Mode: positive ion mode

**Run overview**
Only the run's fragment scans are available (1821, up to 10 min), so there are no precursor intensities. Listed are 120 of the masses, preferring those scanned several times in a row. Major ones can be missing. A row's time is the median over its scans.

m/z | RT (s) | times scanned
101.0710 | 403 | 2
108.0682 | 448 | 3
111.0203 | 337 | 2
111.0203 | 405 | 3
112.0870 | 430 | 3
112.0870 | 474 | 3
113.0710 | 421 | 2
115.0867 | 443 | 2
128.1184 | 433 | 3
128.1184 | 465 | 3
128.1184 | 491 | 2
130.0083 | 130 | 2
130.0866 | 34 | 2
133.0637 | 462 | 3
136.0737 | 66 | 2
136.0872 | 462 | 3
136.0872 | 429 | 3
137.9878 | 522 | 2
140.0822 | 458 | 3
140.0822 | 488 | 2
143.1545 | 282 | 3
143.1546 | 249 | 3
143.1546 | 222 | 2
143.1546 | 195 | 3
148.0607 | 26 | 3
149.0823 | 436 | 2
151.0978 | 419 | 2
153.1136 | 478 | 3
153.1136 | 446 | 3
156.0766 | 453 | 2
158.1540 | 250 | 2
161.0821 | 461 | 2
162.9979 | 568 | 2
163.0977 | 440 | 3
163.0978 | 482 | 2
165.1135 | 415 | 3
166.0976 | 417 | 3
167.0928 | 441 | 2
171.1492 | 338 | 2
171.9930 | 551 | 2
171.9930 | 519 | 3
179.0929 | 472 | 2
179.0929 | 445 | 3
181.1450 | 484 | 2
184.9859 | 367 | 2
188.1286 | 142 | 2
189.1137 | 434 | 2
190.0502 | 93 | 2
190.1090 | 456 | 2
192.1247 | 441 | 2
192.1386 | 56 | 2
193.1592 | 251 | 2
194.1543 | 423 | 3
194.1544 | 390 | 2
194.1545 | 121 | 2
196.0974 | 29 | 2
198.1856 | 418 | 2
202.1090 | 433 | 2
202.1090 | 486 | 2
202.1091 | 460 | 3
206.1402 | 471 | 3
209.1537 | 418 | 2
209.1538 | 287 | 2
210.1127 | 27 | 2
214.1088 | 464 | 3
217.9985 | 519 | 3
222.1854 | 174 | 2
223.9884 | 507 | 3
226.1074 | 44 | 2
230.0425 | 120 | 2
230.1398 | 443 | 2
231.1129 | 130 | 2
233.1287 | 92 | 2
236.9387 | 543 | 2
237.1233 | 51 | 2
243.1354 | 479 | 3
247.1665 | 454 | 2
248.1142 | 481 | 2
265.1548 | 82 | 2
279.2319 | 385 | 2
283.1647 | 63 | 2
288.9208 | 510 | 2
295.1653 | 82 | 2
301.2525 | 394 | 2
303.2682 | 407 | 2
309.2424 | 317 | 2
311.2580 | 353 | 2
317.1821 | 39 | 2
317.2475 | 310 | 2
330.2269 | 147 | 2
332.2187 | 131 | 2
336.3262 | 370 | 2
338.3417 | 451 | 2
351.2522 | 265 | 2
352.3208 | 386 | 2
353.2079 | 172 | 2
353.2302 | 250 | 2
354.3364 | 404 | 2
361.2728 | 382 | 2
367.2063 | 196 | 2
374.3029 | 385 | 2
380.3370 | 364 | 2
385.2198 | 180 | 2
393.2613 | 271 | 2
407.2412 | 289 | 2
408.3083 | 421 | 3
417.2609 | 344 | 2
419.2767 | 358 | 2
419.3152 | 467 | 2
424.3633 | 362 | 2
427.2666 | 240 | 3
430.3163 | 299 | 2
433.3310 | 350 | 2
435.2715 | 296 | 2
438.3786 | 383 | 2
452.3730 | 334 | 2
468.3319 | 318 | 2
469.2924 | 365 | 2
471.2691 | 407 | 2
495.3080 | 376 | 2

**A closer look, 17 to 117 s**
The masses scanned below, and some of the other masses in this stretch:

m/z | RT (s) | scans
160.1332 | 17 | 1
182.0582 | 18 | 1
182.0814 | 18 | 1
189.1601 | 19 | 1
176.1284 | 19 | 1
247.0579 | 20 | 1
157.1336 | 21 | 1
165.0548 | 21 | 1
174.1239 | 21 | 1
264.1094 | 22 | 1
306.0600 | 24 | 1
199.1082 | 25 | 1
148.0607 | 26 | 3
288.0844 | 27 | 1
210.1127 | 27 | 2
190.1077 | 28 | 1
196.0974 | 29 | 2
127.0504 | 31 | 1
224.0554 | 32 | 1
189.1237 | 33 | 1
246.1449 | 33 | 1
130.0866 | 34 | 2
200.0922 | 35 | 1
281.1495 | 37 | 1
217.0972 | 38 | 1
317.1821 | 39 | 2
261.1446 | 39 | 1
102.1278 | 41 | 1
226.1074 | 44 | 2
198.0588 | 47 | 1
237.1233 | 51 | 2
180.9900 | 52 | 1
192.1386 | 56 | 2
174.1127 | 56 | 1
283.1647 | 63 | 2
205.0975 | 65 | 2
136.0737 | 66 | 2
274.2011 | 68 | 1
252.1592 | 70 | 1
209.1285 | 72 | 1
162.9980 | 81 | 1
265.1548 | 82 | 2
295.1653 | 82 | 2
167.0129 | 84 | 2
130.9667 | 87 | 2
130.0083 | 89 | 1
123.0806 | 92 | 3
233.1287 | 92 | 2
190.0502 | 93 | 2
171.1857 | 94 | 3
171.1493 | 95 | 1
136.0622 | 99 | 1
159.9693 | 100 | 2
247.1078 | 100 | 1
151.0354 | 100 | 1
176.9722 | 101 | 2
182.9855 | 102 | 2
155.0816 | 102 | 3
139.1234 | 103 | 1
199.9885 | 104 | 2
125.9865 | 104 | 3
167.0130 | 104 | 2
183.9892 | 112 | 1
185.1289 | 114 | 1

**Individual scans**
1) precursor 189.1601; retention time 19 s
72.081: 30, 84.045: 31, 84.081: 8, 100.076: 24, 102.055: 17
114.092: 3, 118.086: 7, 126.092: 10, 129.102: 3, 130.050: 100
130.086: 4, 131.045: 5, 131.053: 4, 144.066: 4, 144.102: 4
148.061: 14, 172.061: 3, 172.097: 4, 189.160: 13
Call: Ion formula C9H21N2O2+; adduct and structure open.

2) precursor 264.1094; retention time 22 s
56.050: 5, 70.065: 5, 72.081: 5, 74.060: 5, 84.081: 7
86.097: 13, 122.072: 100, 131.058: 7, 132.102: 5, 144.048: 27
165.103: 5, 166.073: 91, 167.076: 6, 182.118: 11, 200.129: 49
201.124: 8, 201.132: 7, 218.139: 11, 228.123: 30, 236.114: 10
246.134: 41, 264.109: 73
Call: Fragments with one fitting formula: 166.073 C6H8N5O+, 165.103 C9H13N2O+, 132.102 C6H14NO2+, 122.072 C6H8N3+, 86.097 C5H12N+, 84.081 C5H10N+, 56.050 C3H6N+. No formula scored well. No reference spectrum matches.

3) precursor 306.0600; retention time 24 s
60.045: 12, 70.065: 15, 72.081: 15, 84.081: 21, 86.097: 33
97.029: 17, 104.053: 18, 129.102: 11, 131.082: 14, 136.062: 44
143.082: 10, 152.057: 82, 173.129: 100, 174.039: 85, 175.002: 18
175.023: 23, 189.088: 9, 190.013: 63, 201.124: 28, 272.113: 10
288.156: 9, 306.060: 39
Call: Likely formula C10H13N5O4 ([M+K]+, ion C10H13KN5O4+). A better scan would help confirm this. Confidence 0.85.
Structure candidates for C10H13N5O4 [M+K]+, most likely first: 2'-Deoxyguanosine, N=c1nc(O)c2ncn(C3CC(O)C(CO)O3)c2[nH]1 (0.14) | Nc1nc(=O)c2ncn(C3OC(CO)CC3O)c2[nH]1 (0.04) | other (0.82)
Peak formulas, by exact mass: m/z 60.045 C2H6NO+ | m/z 70.065 C4H8N+ | m/z 72.081 C4H10N+ | m/z 84.081 C5H10N+ | m/z 97.029 C5H5O2+ | m/z 131.082 C5H11N2O2+ | m/z 136.062 C5H6N5+ | m/z 143.082 C6H11N2O2+ | m/z 152.057 C5H6N5O+ | m/z 306.060 precursor

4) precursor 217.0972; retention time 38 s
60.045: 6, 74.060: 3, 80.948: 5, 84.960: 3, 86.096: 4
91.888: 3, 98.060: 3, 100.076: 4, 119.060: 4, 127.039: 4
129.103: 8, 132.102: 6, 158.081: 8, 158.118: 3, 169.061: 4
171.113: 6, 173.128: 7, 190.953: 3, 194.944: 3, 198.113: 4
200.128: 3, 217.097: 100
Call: Fragments with one fitting formula: 119.060 C7H7N2+, 98.060 C5H8NO+, 60.045 C2H6NO+. No formula scored well. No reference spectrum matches.

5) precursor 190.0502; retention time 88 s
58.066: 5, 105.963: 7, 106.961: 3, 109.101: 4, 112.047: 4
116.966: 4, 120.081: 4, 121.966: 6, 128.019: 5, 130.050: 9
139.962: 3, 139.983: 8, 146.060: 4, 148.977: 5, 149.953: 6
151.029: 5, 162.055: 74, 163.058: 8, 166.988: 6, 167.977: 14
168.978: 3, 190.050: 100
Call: [M+H]+ of C10H7NO3, probably Kynurenic acid, O=C(O)c1cc(=O)c2ccccc2[nH]1. Confidence 0.74. Class: Quinolines and derivatives.
Structure candidates for C10H7NO3 [M+H]+, most likely first: Kynurenic acid, O=C(O)c1cc(=O)c2ccccc2[nH]1 (0.74) | other (0.26)
Peak formulas, by exact mass: m/z 146.060 C9H8NO+ loss of CO2 | m/z 162.055 C9H8NO2+ loss of CO | m/z 190.050 precursor

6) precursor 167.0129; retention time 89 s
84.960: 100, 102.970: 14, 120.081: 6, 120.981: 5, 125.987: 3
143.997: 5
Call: Reads as inorganic or metal-containing ion. Confidence 0.80.

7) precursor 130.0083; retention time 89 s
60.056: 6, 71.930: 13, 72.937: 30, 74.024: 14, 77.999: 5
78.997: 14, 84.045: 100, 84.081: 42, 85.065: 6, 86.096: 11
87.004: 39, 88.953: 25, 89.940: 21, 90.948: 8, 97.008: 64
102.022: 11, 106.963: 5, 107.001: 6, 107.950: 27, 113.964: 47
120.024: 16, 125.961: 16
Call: No formula scored well. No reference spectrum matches.

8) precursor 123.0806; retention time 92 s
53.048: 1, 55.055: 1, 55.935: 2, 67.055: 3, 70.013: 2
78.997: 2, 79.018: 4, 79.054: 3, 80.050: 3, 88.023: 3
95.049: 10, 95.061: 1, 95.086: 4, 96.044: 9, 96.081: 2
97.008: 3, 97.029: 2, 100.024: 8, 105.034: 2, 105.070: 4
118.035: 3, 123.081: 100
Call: Best ion formula, uncertain: C8H11O+.

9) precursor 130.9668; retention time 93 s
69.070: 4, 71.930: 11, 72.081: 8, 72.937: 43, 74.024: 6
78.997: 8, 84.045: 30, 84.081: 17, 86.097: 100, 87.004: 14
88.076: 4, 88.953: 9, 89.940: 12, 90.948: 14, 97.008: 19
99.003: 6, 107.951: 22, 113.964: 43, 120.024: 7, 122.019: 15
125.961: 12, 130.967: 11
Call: Reads as iron adduct ion (FeC2H5NO2+). Confidence 0.97.

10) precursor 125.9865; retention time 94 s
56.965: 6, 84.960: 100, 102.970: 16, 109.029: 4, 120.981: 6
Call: Reads as calcium adduct ion (CaC3H4NO2+). Confidence 0.65.

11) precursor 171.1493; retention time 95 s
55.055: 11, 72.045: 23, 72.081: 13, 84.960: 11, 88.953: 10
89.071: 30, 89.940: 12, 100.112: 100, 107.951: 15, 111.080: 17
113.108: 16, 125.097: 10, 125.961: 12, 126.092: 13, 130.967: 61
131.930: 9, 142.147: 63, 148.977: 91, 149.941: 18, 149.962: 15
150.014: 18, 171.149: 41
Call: Likely formula C9H18N2O ([M+H]+, ion C9H19N2O+). Confidence 0.80.
Peak formulas, by exact mass: m/z 55.055 C4H7+ | m/z 72.045 C3H6NO+ loss of C6H13N | m/z 72.081 C4H10N+ loss of C5H9NO | m/z 89.071 C3H9N2O+ loss of C6H10 | m/z 100.112 C6H14N+ loss of C3H5NO | m/z 111.080 C7H11O+ loss of C2H8N2 | m/z 113.108 C6H13N2+ loss of C3H6O | m/z 125.097 C8H13O+ loss of CH6N2 | m/z 126.092 C7H12NO+ loss of C2H7N | m/z 171.149 precursor

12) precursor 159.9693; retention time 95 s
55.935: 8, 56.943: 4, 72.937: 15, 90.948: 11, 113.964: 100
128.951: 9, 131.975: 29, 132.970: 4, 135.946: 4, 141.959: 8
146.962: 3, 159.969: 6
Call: Reads as inorganic or metal-containing ion. Confidence 0.80.

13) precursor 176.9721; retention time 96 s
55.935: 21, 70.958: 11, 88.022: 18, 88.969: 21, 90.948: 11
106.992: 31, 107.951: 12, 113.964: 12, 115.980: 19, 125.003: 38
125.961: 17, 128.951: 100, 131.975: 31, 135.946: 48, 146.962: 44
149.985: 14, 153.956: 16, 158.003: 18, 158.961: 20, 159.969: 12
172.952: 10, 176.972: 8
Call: Reads as inorganic or metal-containing ion. Confidence 0.80.

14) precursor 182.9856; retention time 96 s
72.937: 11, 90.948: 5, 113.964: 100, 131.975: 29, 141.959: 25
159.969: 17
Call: Reads as inorganic or metal-containing ion. Confidence 0.80.

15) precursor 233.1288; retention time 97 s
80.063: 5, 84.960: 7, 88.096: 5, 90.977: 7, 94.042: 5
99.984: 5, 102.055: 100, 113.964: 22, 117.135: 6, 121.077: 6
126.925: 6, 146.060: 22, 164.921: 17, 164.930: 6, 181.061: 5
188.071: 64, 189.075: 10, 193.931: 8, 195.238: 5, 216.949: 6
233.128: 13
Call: Likely formula C13H16N2O2 ([M+H]+, ion C13H17N2O2+). A better scan would help confirm this. Confidence 0.86.
Structure candidates for C13H16N2O2 [M+H]+, most likely first: 2-(dimethylamino)-3-(1H-indol-3-yl)propanoic acid, CN(C)C(Cc1c[nH]c2ccccc12)C(=O)O (0.26) | other (0.74)
Peak formulas, by exact mass: m/z 102.055 C4H8NO2+ | m/z 146.060 C9H8NO+ loss of C4H9NO | m/z 188.071 C11H10NO2+ loss of C2H7N | m/z 233.128 precursor

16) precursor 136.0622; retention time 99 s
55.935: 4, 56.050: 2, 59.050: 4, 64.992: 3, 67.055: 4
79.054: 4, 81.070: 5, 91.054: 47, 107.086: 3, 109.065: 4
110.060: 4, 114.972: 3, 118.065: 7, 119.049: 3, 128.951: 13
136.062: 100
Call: Best ion formula, uncertain: C5H6N5+.

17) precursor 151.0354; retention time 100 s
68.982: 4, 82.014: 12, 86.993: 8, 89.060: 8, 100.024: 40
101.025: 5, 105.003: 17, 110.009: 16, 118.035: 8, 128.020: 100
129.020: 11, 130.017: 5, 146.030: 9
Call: Reads as magnesium adduct ion (MgC5H7N2O2+). Confidence 0.79.

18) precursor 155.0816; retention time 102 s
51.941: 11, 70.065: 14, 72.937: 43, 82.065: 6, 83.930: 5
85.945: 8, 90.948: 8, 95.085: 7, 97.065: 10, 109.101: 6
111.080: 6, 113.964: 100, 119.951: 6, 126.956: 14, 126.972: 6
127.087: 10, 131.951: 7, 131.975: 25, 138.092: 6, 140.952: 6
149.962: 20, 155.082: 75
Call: Likely formula C7H10N2O2 ([M+H]+, ion C7H11N2O2+). Much of the strong signal is not assigned to this ion.

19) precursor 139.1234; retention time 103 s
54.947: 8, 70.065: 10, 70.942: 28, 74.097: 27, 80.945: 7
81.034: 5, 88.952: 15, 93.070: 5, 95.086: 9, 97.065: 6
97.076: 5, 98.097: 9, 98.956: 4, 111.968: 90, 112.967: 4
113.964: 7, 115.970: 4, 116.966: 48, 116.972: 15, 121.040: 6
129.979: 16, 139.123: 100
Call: Best ion formula, uncertain: C8H15N2+. This spectrum alone may not be enough to confirm it. Much of the strong signal is not assigned to this ion.

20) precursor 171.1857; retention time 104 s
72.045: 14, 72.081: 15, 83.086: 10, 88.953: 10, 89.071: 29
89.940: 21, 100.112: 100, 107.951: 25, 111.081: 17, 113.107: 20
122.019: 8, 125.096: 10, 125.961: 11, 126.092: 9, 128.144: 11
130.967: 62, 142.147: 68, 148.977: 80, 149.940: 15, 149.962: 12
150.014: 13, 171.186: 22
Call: Best ion formula, uncertain: C10H23N2+. A better scan would help confirm this. Much of the strong signal is not assigned to this ion.

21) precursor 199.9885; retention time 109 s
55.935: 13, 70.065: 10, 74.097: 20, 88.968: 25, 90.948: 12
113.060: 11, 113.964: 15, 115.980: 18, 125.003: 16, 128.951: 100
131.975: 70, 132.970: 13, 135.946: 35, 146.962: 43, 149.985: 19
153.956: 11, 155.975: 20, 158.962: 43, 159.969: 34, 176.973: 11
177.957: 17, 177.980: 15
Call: Reads as inorganic or metal-containing ion. Confidence 0.80.

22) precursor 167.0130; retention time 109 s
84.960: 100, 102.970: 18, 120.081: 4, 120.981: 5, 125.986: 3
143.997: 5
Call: Reads as inorganic or metal-containing ion. Confidence 0.80.

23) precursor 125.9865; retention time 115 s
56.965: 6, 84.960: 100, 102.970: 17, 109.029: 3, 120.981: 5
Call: Reads as calcium adduct ion (CaC3H4NO2+). Confidence 0.65.

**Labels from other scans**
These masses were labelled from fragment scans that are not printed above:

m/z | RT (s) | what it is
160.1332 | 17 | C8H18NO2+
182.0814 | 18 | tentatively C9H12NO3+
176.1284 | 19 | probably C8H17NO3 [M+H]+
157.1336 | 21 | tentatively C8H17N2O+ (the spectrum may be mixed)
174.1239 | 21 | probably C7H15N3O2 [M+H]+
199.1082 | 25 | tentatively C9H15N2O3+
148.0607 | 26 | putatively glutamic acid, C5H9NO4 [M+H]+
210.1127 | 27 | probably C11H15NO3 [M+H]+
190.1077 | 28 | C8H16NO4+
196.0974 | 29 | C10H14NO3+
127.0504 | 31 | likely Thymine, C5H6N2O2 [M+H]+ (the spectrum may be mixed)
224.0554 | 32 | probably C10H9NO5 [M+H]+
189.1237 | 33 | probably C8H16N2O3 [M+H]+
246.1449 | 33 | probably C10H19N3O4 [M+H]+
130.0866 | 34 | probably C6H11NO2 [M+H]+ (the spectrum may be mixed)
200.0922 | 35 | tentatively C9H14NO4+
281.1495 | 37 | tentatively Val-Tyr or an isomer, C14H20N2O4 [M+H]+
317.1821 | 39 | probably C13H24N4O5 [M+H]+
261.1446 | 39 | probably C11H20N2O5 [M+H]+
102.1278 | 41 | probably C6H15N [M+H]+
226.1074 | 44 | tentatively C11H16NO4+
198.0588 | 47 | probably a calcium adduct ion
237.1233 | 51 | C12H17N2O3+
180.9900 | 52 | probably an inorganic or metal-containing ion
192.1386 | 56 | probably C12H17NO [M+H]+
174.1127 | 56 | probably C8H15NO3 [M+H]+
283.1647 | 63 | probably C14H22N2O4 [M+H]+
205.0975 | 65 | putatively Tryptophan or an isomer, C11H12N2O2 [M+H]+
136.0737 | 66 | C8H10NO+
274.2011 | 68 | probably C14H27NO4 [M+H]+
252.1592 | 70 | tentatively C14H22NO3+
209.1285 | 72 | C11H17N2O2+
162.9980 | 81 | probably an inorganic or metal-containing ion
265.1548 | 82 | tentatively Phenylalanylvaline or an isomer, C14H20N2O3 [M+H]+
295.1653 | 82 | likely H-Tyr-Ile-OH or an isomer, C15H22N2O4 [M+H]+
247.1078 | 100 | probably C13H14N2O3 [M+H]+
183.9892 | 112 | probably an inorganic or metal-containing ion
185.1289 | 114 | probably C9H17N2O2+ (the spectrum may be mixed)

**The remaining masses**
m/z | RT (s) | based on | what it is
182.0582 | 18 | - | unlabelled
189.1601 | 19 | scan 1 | probably C9H21N2O2+
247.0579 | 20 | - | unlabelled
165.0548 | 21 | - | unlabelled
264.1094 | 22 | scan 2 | unlabelled
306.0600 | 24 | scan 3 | probably C10H13N5O4 [M+K]+
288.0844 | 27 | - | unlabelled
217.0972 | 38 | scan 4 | unlabelled
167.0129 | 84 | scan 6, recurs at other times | probably an inorganic or metal-containing ion (perhaps background, or a peak's tail)
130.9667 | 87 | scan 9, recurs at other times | probably an iron adduct ion (perhaps background, or a peak's tail)
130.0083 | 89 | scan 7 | unlabelled
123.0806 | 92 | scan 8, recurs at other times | tentatively C8H11O+ (perhaps background, or a peak's tail)
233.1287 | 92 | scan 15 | probably C13H16N2O2 [M+H]+
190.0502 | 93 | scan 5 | likely Kynurenic acid, C10H7NO3 [M+H]+
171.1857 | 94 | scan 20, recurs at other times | tentatively C10H23N2+ (the spectrum may be mixed) (perhaps background, or a peak's tail)
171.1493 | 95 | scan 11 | probably C9H18N2O [M+H]+
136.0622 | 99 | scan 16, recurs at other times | tentatively C5H6N5+ (perhaps background, or a peak's tail)
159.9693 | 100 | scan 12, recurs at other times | probably an inorganic or metal-containing ion (perhaps background, or a peak's tail)
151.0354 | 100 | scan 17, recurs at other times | probably a magnesium adduct ion (perhaps background, or a peak's tail)
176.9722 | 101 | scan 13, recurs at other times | probably an inorganic or metal-containing ion (perhaps background, or a peak's tail)
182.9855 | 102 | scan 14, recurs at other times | probably an inorganic or metal-containing ion (perhaps background, or a peak's tail)
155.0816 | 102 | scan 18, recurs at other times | probably C7H10N2O2 [M+H]+ (the spectrum may be mixed) (perhaps background, or a peak's tail)
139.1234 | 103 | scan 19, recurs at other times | tentatively C8H15N2+ (the spectrum may be mixed) (perhaps background, or a peak's tail)
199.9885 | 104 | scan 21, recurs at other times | probably an inorganic or metal-containing ion (perhaps background, or a peak's tail)
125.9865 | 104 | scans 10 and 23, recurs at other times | probably a calcium adduct ion (perhaps background, or a peak's tail)
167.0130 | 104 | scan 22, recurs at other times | probably an inorganic or metal-containing ion (perhaps background, or a peak's tail)